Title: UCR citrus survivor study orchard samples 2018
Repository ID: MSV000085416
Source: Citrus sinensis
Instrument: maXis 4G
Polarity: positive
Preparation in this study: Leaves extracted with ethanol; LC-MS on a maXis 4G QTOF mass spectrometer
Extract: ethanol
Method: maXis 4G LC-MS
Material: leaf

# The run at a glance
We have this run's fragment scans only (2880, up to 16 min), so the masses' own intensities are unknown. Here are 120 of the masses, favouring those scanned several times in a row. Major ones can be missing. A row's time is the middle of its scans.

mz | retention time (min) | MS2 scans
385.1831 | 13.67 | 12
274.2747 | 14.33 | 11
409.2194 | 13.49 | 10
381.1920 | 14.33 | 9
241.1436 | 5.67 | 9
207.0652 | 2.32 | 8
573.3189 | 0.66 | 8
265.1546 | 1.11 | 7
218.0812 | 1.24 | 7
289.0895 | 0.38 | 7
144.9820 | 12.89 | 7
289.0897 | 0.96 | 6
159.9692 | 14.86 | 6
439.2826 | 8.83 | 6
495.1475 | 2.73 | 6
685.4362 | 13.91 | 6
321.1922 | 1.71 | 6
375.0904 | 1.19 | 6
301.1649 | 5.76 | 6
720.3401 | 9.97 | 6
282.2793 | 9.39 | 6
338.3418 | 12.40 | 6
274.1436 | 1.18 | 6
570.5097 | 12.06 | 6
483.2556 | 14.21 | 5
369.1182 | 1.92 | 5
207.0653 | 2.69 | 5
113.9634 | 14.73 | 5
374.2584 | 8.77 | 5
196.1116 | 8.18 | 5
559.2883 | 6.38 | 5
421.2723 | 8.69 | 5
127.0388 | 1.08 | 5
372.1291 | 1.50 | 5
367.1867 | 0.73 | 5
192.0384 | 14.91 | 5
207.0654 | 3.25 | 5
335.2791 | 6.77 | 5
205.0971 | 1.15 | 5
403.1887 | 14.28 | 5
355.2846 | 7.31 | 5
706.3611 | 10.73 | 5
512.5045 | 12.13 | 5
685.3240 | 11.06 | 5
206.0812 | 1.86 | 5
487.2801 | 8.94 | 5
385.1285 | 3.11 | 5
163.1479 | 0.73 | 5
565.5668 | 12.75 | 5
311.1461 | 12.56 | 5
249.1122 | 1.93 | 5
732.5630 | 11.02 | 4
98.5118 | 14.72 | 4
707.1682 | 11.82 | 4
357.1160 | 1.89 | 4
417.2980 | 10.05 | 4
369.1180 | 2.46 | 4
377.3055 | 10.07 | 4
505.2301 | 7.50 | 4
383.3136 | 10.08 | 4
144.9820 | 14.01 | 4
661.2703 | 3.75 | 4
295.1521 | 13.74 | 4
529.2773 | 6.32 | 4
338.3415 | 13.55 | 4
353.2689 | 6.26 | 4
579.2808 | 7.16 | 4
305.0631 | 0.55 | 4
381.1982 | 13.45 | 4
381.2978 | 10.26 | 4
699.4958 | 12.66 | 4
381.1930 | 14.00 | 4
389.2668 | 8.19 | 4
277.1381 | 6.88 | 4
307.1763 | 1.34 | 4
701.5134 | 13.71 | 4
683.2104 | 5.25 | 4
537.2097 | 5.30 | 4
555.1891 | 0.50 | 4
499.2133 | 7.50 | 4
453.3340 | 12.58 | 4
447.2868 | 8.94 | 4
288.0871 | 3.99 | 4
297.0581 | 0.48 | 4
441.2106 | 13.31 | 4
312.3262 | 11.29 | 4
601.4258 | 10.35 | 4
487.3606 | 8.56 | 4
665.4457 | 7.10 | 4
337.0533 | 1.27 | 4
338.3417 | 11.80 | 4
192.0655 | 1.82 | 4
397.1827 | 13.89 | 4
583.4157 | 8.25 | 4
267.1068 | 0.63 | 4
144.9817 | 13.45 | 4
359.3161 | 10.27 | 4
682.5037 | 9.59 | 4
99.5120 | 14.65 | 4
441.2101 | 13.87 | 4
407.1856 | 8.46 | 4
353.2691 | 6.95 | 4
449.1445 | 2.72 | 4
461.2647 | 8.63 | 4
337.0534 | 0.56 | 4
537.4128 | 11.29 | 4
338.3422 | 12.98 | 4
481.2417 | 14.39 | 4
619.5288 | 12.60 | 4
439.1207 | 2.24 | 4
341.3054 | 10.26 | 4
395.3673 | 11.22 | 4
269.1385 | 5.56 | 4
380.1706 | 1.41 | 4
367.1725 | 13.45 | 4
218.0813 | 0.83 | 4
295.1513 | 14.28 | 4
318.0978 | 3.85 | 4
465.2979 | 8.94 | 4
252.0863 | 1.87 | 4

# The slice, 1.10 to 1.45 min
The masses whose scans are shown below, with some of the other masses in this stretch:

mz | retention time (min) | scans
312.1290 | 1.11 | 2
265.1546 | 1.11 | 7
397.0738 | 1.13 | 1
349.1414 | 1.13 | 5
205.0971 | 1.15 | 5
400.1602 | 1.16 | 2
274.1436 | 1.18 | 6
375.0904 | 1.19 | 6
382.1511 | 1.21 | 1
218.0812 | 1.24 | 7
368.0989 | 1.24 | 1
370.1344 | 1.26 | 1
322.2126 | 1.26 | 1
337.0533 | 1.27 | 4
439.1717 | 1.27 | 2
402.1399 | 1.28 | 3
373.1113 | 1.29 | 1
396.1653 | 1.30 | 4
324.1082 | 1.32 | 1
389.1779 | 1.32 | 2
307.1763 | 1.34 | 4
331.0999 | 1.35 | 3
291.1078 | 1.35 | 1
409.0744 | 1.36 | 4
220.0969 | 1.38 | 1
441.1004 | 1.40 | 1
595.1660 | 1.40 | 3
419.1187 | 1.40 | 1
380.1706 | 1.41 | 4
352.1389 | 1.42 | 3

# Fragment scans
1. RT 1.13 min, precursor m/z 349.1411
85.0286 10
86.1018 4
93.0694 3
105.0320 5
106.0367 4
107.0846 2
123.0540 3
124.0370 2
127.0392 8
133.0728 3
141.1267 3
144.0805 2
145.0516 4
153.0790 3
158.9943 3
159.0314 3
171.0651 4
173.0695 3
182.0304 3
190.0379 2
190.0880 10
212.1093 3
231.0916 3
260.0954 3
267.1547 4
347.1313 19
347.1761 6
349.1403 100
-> Ion formula C20H22NaO4+; adduct and structure open. This ion alone may not settle the call.

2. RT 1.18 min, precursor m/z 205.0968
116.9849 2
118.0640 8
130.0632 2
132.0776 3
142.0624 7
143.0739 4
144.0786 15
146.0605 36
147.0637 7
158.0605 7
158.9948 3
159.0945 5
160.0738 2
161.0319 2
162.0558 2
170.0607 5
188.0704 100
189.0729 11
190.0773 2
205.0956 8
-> Likely formula C11H12N2O2 ([M+H]+, ion C11H13N2O2+). A better scan would help confirm this. Estimated probability 0.84.
Possible structures for C11H12N2O2 [M+H]+ (probability):
  0.17 Tryptophan, NC(Cc1c[nH]c2ccccc12)C(=O)O
  0.05 2-(1H-indol-3-ylmethylamino)acetic acid, O=C(O)CNCc1c[nH]c2ccccc12
  0.78 none of these
Assigned peaks:
  146.0605: C9H8NO+
  158.0605: C10H8NO+
  170.0607: C11H8NO+
  188.0704: C11H10NO2+
  205.0956: C11H13N2O2+ (precursor)

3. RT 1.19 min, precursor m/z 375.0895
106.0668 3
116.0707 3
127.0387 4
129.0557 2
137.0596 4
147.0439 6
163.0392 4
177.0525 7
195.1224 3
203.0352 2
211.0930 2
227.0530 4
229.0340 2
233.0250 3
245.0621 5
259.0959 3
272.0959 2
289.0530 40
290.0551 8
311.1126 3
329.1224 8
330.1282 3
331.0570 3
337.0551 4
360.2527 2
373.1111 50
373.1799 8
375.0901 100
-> Likely formula C13H20O11 ([M+Na]+, ion C13H20NaO11+).

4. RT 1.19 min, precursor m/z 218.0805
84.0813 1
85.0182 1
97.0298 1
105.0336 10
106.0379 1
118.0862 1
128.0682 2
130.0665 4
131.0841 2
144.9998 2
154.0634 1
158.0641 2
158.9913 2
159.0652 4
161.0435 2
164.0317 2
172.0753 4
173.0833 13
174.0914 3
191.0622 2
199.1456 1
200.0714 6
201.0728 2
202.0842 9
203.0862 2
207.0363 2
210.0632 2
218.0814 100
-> Ion formula C12H12NO3+; adduct and structure open.

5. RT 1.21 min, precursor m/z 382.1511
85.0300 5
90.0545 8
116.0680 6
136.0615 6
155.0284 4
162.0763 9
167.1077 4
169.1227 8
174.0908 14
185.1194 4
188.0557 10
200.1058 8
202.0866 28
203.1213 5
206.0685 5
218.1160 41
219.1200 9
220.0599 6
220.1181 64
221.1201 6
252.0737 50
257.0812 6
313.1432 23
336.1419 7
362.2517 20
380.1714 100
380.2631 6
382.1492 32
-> Tentative composition C18H24NO8+. This ion alone may not settle the call.

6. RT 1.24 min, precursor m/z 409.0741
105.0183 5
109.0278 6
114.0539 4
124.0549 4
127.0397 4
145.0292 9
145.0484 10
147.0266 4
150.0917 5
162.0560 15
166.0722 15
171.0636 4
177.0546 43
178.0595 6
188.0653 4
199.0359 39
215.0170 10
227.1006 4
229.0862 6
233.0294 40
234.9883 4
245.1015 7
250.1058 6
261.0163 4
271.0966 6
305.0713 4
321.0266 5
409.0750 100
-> Likely formula C16H18O11 ([M+Na]+, ion C16H18NaO11+). Estimated probability 0.79.
Possible structures for C16H18O11 [M+Na]+ (probability):
  0.14 O-Feruloylgalactaric acid, COc1cc(C=CC(=O)OC(C(=O)O)C(O)C(O)C(O)C(=O)O)ccc1O
  0.86 none of these
Assigned peaks:
  105.0183: C3H5O4+
  109.0278: C6H5O2+
  127.0397: C6H7O3+
  145.0292: C9H5O2+
  147.0266: C3H8NaO5+
  171.0636: C6H12NaO4+
  177.0546: C10H9O3+
  199.0359: C10H8NaO3+
  215.0170: C6H8NaO7+
  229.0862: C14H13O3+
  233.0294: C8H9O8+
  409.0750: C16H18NaO11+ (precursor)

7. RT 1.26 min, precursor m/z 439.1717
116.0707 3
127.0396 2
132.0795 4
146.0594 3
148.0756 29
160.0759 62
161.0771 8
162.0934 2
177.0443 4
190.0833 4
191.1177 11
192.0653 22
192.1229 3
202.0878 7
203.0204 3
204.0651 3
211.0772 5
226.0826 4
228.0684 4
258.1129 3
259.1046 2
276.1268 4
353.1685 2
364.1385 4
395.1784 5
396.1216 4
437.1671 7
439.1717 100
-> Likely formula C20H26N2O9 ([M+H]+, ion C20H27N2O9+). Estimated probability 0.86.
Possible structures for C20H26N2O9 [M+H]+ (probability):
  0.12 CNCCc1c[nH]c2ccc(OC3OC(COC(=O)CC(=O)O)C(O)C(O)C3O)cc12 (in silico)
  0.88 none of these
Assigned peaks:
  116.0707: C5H10NO2+
  127.0396: C6H7O3+
  146.0594: C9H8NO+
  148.0756: C9H10NO+
  160.0759: C10H10NO+
  191.1177: C11H15N2O+
  192.0653: C10H10NO3+
  204.0651: C11H10NO3+
  258.1129: C15H16NO3+
  364.1385: C18H22NO7+

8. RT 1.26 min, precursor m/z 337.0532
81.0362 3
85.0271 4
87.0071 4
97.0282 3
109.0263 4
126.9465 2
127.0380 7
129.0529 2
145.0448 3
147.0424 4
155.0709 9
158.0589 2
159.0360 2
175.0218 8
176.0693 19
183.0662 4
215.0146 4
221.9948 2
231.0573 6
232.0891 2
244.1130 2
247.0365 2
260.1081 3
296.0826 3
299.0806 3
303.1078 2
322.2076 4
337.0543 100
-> Tentative composition C13H14NaO9+. A better scan would help confirm this.

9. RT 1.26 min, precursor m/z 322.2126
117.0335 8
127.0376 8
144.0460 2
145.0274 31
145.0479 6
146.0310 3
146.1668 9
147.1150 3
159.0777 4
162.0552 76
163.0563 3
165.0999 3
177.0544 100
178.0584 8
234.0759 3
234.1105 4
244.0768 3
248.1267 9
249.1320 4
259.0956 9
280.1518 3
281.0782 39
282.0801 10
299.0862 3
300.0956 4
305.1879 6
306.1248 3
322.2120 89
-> Likely formula C17H27N3O3 ([M+H]+, ion C17H28N3O3+). A better scan would help confirm this. Estimated probability 0.93.
Assigned peaks:
  117.0335: C8H5O+
  162.0552: C9H8NO2+
  177.0544: C10H9O3+
  322.2120: C17H28N3O3+ (precursor)

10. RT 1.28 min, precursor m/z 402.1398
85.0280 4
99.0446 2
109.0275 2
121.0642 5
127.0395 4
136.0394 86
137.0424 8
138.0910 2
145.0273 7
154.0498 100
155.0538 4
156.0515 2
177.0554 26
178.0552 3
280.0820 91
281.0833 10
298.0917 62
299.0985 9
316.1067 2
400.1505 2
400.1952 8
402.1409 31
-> Likely formula C17H23NO10 ([M+H]+, ion C17H24NO10+). Estimated probability 0.80.
Possible structures for C17H23NO10 [M+H]+ (probability):
  0.16 CC(C)(OC1OC(COC(=O)c2cc(N)ccc2O)C(O)C(O)C1O)C(=O)O (in silico)
  0.03 CC(CC(=O)O)OC1OC(COC(=O)c2cc(N)ccc2O)C(O)C(O)C1O (in silico)
  0.81 none of these
Assigned peaks:
  121.0642: C8H9O+
  127.0395: C6H7O3+
  136.0394: C7H6NO2+
  154.0498: C7H8NO3+
  177.0554: C10H9O3+
  280.0820: C13H14NO6+
  298.0917: C13H16NO7+
  402.1409: C17H24NO10+ (precursor)

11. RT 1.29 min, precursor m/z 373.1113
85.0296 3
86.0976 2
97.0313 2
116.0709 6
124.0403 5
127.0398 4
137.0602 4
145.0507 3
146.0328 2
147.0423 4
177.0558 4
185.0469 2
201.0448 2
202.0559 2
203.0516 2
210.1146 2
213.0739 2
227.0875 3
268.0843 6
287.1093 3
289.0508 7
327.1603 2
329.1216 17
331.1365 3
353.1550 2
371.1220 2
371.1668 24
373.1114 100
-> Tentative composition C14H22NaO10+. A better scan would help confirm this.

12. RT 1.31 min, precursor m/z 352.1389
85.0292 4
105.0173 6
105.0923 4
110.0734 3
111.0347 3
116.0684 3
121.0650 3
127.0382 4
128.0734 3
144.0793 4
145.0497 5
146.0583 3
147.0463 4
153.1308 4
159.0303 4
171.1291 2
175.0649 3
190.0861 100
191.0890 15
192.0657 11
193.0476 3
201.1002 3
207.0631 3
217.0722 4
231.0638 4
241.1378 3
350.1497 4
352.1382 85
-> Likely formula C17H21NO7 ([M+H]+, ion C17H22NO7+). A better scan would help confirm this. Estimated probability 0.89.
Possible structures for C17H21NO7 [M+H]+ (probability):
  0.07 Cn1c(=O)cc(COC2OC(CO)C(O)C(O)C2O)c2ccccc21 (in silico)
  0.06 Cn1c(COC2OC(CO)C(O)C(O)C2O)cc(=O)c2ccccc21 (in silico)
  0.87 none of these
Assigned peaks:
  85.0292: C4H5O2+
  105.0173: C3H5O4+
  127.0382: C6H7O3+
  145.0497: C6H9O4+
  190.0861: C11H12NO2+
  192.0657: C10H10NO3+
  352.1382: C17H22NO7+ (precursor)

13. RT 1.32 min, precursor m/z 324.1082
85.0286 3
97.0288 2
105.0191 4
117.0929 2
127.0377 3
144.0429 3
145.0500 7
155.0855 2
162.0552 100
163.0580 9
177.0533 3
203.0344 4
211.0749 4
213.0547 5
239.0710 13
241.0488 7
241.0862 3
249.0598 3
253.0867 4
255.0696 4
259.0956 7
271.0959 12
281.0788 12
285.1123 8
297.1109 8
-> Likely formula C15H17NO7 ([M+H]+, ion C15H18NO7+). Estimated probability 0.73.
Assigned peaks:
  145.0500: C6H9O4+
  162.0552: C9H8NO2+
  203.0344: C11H7O4+
  213.0547: C13H9O3+
  241.0488: C14H9O4+

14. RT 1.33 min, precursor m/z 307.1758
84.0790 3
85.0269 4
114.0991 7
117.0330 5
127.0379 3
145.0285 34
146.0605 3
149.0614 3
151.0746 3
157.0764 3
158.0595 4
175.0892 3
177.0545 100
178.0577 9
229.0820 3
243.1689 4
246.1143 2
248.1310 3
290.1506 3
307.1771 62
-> [M+H]+ of C15H22N4O3, probably Feruloyl agmatine, COc1cc(C=CC(=O)NCCCCNC(=N)N)ccc1O. Estimated probability 0.74.
Possible structures for C15H22N4O3 [M+H]+ (probability):
  0.74 Feruloyl agmatine, COc1cc(C=CC(=O)NCCCCNC(=N)N)ccc1O
  0.26 none of these
Assigned peaks:
  117.0330: C8H5O+
  145.0285: C9H5O2+
  158.0595: C10H8NO+
  177.0545: C10H9O3+ feruloyl acylium
  307.1771: C15H23N4O3+ (precursor)

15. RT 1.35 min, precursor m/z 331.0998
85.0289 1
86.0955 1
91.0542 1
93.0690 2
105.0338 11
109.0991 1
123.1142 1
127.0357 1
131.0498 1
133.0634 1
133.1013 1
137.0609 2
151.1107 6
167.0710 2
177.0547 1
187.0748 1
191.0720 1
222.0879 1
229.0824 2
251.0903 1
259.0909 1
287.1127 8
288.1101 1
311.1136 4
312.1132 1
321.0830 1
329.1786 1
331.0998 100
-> By mass alone: 167.0710 C9H11O3+, 133.1013 C10H13+, 91.0542 C7H7+, 85.0289 C4H5O2+.

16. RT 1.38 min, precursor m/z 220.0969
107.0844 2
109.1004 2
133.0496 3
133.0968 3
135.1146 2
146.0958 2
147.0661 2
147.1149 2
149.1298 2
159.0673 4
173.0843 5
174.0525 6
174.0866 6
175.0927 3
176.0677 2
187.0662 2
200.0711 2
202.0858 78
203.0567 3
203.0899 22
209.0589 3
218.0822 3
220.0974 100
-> Ion formula C12H14NO3+; adduct and structure open. A better scan would help confirm this. Estimated probability 0.96.
Assigned peaks:
  202.0858: C12H12NO2+
  220.0974: C12H14NO3+ (precursor)

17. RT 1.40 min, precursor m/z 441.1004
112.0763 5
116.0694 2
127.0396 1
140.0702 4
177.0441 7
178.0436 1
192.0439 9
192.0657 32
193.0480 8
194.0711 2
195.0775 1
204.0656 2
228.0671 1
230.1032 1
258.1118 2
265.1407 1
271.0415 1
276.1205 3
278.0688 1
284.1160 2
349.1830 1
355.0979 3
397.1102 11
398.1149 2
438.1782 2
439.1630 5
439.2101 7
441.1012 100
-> Ion formula C17H22NaO12+; adduct and structure open. A better scan would help confirm this.

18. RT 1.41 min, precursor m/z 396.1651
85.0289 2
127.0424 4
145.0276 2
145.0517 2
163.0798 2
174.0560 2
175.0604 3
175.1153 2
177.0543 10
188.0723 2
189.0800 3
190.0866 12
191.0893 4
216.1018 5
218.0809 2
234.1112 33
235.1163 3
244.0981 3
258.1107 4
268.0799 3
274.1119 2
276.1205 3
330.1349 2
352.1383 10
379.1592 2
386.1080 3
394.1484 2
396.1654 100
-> Likely formula C19H25NO8 ([M+H]+, ion C19H26NO8+). Estimated probability 0.72.
Assigned peaks:
  85.0289: C4H5O2+
  127.0424: C9H5N+•
  145.0276: C9H5O2+
  175.0604: C7H11O5+
  177.0543: C10H9O3+
  190.0866: C11H12NO2+
  216.1018: C13H14NO2+
  218.0809: C12H12NO3+
  258.1107: C12H18O6+•
  330.1349: C18H20NO5+
  352.1383: C17H22NO7+
  396.1654: C19H26NO8+ (precursor)

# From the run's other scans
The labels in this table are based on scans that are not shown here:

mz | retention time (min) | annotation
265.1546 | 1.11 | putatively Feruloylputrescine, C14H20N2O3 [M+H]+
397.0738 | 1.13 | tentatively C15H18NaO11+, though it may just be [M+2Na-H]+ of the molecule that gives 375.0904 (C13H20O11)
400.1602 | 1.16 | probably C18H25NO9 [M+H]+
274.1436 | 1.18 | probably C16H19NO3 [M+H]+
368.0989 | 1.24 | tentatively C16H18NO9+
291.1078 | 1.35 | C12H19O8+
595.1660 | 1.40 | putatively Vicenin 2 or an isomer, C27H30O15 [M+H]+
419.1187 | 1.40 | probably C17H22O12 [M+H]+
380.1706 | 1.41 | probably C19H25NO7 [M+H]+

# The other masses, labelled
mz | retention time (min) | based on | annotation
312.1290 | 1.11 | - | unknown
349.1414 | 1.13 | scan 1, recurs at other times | probably C20H22NaO4+ (perhaps background, or a peak's tail)
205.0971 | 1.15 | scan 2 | probably C11H12N2O2 [M+H]+
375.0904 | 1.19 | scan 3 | probably C13H20O11 [M+Na]+
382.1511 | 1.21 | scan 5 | tentatively C18H24NO8+
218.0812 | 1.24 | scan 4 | probably C12H12NO3+
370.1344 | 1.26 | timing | probably [M+NH4]+ of the molecule that gives 375.0904 (C13H20O11)
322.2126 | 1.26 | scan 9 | probably C17H27N3O3 [M+H]+
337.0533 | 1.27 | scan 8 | tentatively C13H14NaO9+
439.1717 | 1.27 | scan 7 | probably C20H26N2O9 [M+H]+
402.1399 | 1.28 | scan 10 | probably C17H23NO10 [M+H]+
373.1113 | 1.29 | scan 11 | tentatively C14H22NaO10+
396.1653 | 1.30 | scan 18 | probably C19H25NO8 [M+H]+
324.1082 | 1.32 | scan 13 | probably C15H17NO7 [M+H]+
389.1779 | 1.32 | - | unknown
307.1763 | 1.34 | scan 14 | likely Feruloyl agmatine, C15H22N4O3 [M+H]+
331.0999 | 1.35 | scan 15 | unknown
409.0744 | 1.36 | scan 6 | probably C16H18O11 [M+Na]+
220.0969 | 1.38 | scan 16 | probably C12H14NO3+
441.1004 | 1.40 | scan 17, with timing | probably [M+Na]+ of the molecule that gives 419.1187 (C17H22O12)
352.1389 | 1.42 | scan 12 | probably C17H21NO7 [M+H]+

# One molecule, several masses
- At 1.19 min, 2 masses probably come from one molecule, C13H20O11: 375.0904 [M+Na]+ and 370.1344 [M+NH4]+.
- At 1.40 min, 2 masses probably come from one molecule, C17H22O12: 419.1187 [M+H]+ and 441.1004 [M+Na]+.